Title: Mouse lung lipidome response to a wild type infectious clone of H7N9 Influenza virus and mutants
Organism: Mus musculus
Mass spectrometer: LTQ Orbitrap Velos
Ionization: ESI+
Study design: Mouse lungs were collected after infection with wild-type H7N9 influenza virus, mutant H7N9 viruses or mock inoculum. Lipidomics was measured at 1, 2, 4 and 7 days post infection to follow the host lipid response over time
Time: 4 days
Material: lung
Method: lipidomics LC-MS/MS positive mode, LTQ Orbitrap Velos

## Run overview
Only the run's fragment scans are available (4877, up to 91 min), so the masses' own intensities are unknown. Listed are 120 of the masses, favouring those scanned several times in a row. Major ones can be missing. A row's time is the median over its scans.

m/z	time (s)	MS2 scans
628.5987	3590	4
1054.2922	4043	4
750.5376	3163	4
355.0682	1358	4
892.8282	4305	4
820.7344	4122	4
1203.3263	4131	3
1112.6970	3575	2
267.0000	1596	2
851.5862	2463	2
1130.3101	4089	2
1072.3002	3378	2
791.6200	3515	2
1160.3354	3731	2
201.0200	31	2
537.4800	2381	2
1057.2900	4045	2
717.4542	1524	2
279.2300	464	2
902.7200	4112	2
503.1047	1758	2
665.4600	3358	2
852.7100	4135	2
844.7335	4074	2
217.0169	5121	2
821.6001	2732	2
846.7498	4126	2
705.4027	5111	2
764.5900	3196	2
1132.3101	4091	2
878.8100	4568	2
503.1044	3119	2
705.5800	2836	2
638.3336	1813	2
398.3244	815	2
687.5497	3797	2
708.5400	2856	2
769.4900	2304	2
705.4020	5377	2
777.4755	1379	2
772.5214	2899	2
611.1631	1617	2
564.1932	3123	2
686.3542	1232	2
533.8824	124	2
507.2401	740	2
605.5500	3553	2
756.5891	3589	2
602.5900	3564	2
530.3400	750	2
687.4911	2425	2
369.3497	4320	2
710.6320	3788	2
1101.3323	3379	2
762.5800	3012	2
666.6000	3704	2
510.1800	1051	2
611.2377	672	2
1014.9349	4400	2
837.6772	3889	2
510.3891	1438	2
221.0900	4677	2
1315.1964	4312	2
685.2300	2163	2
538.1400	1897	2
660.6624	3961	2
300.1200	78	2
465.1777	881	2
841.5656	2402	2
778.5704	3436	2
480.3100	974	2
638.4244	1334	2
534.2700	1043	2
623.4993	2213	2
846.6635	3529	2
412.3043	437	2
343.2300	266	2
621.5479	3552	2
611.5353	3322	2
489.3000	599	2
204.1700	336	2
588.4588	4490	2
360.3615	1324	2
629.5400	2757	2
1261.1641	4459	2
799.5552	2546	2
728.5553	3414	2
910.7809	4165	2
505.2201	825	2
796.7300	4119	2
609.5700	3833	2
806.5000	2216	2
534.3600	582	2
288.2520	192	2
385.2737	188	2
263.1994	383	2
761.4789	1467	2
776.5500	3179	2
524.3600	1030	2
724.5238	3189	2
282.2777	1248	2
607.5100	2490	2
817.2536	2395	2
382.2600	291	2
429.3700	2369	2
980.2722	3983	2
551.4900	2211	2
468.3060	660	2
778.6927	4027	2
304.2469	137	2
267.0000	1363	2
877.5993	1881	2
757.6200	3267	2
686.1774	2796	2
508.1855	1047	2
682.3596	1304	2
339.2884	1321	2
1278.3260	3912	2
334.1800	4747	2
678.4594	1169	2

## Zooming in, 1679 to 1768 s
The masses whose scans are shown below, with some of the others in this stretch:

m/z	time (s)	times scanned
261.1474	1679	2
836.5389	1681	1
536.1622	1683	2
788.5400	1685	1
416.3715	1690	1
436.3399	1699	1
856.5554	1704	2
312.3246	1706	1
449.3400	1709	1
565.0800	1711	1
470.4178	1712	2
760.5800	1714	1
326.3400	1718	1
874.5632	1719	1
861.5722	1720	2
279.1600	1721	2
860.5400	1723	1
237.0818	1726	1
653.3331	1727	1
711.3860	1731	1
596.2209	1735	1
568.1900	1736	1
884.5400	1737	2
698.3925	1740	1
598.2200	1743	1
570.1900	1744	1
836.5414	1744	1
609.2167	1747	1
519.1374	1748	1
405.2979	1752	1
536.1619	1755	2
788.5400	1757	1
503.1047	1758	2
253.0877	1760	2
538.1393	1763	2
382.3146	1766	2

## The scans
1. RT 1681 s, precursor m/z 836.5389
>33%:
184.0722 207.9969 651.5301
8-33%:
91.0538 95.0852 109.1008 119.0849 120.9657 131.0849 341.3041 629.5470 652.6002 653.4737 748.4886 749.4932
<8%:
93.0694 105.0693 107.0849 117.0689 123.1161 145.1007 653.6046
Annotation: Tentatively the lipid PS 40:6 (C46H78NO10P, [M+H]+).
Fragment ions: 748.4886: C42H71NO8P+ loss of C4H8O2; 652.6002: C44H78NO2+; 629.5470: C41H73O4+; 341.3041: C21H41O3+; 184.0722: C5H15NO4P+; 145.1007: C11H13+; 131.0849: C10H11+; 123.1161: C9H15+; 119.0849: C9H11+; 117.0689: C9H9+; 109.1008: C8H13+; 107.0849: C8H11+; 105.0693: C8H9+; 95.0852: C7H11+; 93.0694: C7H9+; 91.0538: C7H7+

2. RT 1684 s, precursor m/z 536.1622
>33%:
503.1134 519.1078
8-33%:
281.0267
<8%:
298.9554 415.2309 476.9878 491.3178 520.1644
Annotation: Reads as siloxane background ion. A better scan would help confirm this.

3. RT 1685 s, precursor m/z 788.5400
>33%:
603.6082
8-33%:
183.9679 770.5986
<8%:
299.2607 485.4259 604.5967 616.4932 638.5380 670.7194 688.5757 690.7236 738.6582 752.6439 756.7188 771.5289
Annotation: Best ion formula, uncertain: C42H79NO10P+. A better scan would help confirm this.

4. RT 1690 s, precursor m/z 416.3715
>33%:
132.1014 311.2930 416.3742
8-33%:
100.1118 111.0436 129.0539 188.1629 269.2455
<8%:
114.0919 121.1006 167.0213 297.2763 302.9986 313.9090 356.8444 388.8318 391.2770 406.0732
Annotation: Best ion formula, uncertain: C24H50NO4+.
Fragment ions: 416.3742: C24H50NO4+ (precursor); 311.2930: C20H39O2+; 269.2455: C17H33O2+; 188.1629: C10H22NO2+; 132.1014: C6H14NO2+; 129.0539: C6H9O3+; 121.1006: C9H13+; 111.0436: C6H7O2+; 100.1118: C6H14N+

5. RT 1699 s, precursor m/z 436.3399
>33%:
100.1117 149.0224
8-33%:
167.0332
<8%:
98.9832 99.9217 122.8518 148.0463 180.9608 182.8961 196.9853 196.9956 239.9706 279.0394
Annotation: Ion formula C26H46NO4+; adduct and structure open.
Fragment ions: 167.0332: C8H7O4+; 149.0224: C8H5O3+

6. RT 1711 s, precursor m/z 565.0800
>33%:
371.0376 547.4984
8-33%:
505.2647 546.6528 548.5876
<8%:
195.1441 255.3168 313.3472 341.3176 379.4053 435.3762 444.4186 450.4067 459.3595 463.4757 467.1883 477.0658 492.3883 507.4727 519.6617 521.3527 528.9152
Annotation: Best ion formula, uncertain: C16H27N2O16P2+. A better scan would help confirm this.
Possible structures for C16H26N2O16P2 [M+H]+ (probability): dTDP-D-glucose, Cc1cn(C2CC(O)C(COP(=O)(O)OP(=O)(O)OC3OC(CO)C(O)C(O)C3O)O2)c(=O)[nH]c1=O (0.28); TDP-rhamnose, Cc1cn(C2OC(COP(=O)(O)OP(=O)(O)OC3OC(C)C(O)C(O)C3O)C(O)C2O)c(=O)[nH]c1=O (0.03); other (0.69)
Fragment ions: 477.0658: C13H23N2O13P2+ loss of C3H4O3; 371.0376: C10H17N2O9P2+

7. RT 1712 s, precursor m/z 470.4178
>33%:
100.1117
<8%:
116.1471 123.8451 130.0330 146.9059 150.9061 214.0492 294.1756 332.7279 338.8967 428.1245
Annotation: Ion formula C28H56NO4+; adduct and structure open.
Fragment ions: 100.1117: C6H14N+

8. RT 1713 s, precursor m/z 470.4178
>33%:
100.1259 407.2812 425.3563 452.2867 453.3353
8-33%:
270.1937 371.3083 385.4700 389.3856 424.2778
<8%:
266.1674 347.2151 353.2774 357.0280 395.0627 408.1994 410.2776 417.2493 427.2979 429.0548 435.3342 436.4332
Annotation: Best ion formula, uncertain: C28H56NO4+. Much of the strong signal is not assigned to this ion.

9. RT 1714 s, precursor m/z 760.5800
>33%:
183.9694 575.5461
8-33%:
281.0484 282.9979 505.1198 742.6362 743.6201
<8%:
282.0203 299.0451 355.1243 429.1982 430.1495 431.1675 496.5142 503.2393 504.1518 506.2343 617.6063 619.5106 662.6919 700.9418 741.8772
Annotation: Best ion formula, uncertain: C42H83NO8P+. A better scan would help confirm this. Much of the strong signal is not assigned to this ion.

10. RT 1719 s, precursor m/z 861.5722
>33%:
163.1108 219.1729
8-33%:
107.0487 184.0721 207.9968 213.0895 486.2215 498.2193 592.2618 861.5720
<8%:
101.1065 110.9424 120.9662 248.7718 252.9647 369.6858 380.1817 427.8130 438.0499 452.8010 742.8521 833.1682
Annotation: Low-mass fragments fit 163.1108 C11H15O+, 107.0487 C7H7O+. No formula scored well. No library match.

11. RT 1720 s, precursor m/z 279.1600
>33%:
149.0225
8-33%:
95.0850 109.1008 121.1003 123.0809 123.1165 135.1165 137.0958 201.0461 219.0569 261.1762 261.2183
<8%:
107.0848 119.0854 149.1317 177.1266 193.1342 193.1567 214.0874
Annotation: Low-mass fragments fit 149.1317 C11H17+, 137.0958 C9H13O+, 135.1165 C10H15+, 123.1165 C9H15+, 121.1003 C9H13+, 119.0854 C9H11+, 109.1008 C8H13+, 107.0848 C8H11+, 95.0850 C7H11+. Tentative formulas, best first: C13H27O4S+ 0.21. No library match.

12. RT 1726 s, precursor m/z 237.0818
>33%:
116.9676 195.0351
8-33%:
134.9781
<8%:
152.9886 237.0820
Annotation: Reads as inorganic or metal-containing ion.

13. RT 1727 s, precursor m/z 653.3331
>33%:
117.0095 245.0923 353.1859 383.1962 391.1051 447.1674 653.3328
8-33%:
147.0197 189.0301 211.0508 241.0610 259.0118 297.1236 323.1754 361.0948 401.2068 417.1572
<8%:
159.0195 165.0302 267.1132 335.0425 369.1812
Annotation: Best ion formula, uncertain: C34H55O8P2+.
Fragment ions: 653.3328: C34H55O8P2+ (precursor); 447.1674: C20H33O7P2+; 417.1572: C19H31O6P2+; 391.1051: C16H25O7P2+; 383.1962: C20H32O5P+; 369.1812: C19H30O5P+; 361.0948: C15H23O6P2+; 353.1859: C19H30O4P+; 335.0425: C12H17O7P2+; 323.1754: C18H28O3P+; 297.1236: C15H22O4P+; 267.1132: C14H20O3P+; 259.0118: C6H13O7P2+; 245.0923: C11H18O4P+; 241.0610: C11H14O4P+; 211.0508: C10H12O3P+; 189.0301: C7H10O4P+; 165.0302: C5H10O4P+; 159.0195: C6H8O3P+; 147.0197: C5H8O3P+

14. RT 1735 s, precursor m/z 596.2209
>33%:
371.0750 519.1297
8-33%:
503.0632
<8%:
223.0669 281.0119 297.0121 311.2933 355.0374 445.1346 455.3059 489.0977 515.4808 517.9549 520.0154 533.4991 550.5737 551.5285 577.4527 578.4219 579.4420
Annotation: Reads as siloxane background ion. A better scan would help confirm this.

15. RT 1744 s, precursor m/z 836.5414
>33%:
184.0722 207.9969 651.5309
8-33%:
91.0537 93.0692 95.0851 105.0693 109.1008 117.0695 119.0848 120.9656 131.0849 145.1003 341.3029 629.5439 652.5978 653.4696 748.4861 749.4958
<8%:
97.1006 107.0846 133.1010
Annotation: Lipid: PS 40:6 (C46H78NO10P, [M+H]+). Sum composition; the individual chains are not resolved.
Fragment ions: 748.4861: C42H71NO8P+ loss of C4H8O2; 652.5978: C44H78NO2+; 341.3029: C21H41O3+; 145.1003: C11H13+; 133.1010: C10H13+; 131.0849: C10H11+; 119.0848: C9H11+; 117.0695: C9H9+; 109.1008: C8H13+; 107.0846: C8H11+; 105.0693: C8H9+; 97.1006: C7H13+; 95.0851: C7H11+; 93.0692: C7H9+; 91.0537: C7H7+

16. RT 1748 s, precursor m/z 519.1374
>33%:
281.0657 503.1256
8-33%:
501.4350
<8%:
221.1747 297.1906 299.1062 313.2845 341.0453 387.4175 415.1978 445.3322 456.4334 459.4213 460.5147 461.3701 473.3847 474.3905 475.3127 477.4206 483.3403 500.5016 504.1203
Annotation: Reads as siloxane background ion. A better scan would help confirm this.

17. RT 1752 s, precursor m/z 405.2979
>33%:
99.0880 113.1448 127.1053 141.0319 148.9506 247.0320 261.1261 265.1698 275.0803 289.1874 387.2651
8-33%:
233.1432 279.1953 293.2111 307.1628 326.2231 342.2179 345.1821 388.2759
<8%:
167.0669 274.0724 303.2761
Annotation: Best ion formula, uncertain: C25H41O4+. A better scan would help confirm this. Much of the strong signal is not assigned to this ion.

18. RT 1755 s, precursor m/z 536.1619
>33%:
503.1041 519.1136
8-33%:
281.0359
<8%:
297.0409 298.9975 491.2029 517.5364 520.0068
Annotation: Reads as siloxane background ion. A better scan would help confirm this.

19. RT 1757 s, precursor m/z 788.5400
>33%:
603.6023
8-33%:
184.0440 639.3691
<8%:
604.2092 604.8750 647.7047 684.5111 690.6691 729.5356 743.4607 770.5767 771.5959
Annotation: Best ion formula, uncertain: C42H79NO10P+.

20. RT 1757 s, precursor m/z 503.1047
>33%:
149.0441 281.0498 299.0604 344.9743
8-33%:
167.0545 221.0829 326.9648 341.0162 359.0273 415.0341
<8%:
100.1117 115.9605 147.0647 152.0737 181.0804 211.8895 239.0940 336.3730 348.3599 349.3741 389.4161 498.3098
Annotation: Low-mass fragments fit 149.0441 C5H9O5+, 147.0647 C6H11O4+. No formula scored well. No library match.

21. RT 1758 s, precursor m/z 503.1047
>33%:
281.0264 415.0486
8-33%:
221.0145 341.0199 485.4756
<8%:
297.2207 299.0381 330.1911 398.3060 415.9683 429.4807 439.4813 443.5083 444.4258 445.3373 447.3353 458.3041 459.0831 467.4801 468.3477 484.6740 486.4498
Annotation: Reads as siloxane background ion. A better scan would help confirm this.

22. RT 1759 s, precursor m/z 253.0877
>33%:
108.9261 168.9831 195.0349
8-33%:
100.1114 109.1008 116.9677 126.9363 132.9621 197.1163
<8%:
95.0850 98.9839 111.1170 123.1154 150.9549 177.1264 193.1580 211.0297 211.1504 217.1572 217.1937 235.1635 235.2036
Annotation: Low-mass fragments fit 111.1170 C8H15+, 109.1008 C8H13+, 95.0850 C7H11+. No formula scored well. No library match.

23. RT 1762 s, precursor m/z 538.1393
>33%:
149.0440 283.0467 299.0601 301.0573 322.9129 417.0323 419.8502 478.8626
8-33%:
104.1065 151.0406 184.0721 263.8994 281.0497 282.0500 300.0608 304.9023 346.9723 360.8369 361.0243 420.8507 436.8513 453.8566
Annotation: Low-mass fragments fit 149.0440 C5H9O5+, 104.1065 C5H14NO+. Often a marker: 104.1065 (choline); isomers are possible. No formula scored well. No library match.

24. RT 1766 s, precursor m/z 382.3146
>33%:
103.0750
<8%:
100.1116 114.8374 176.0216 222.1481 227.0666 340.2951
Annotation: Low-mass fragments fit 103.0750 C5H11O2+, 100.1116 C6H14N+. No formula scored well. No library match.

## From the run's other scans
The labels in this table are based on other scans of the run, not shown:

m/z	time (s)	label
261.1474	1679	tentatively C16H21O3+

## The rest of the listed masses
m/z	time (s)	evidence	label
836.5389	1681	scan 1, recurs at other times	tentatively PS 40:6, C46H78NO10P [M+H]+ (perhaps background, or a peak's tail)
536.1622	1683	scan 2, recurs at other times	probably a siloxane background ion (perhaps background, or a peak's tail)
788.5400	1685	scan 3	tentatively C42H79NO10P+
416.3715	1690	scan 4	tentatively C24H50NO4+
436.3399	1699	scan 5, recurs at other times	C26H46NO4+ (perhaps background, or a peak's tail)
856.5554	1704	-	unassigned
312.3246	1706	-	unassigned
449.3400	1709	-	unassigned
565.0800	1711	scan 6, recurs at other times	tentatively C16H27N2O16P2+ (perhaps background, or a peak's tail)
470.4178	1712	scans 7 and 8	C28H56NO4+
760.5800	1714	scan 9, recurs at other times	tentatively C42H83NO8P+ (the spectrum may be mixed) (perhaps background, or a peak's tail)
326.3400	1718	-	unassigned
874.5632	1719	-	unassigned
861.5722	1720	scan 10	unassigned
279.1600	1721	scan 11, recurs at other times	unassigned (perhaps background, or a peak's tail)
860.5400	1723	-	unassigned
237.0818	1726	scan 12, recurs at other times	probably an inorganic or metal-containing ion (perhaps background, or a peak's tail)
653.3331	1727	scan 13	tentatively C34H55O8P2+
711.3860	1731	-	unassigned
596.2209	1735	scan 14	probably a siloxane background ion
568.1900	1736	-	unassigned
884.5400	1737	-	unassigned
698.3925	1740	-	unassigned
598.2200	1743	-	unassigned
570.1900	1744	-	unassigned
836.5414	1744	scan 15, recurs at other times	PS 40:6, C46H78NO10P [M+H]+ (perhaps background, or a peak's tail)
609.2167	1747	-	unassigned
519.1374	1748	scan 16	probably a siloxane background ion
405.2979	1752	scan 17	tentatively C25H41O4+ (the spectrum may be mixed)
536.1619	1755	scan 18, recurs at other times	probably a siloxane background ion (perhaps background, or a peak's tail)
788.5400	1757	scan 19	tentatively C42H79NO10P+
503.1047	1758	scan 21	probably a siloxane background ion
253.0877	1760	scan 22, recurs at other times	unassigned (perhaps background, or a peak's tail)
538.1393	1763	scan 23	unassigned
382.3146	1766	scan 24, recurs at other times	unassigned (perhaps background, or a peak's tail)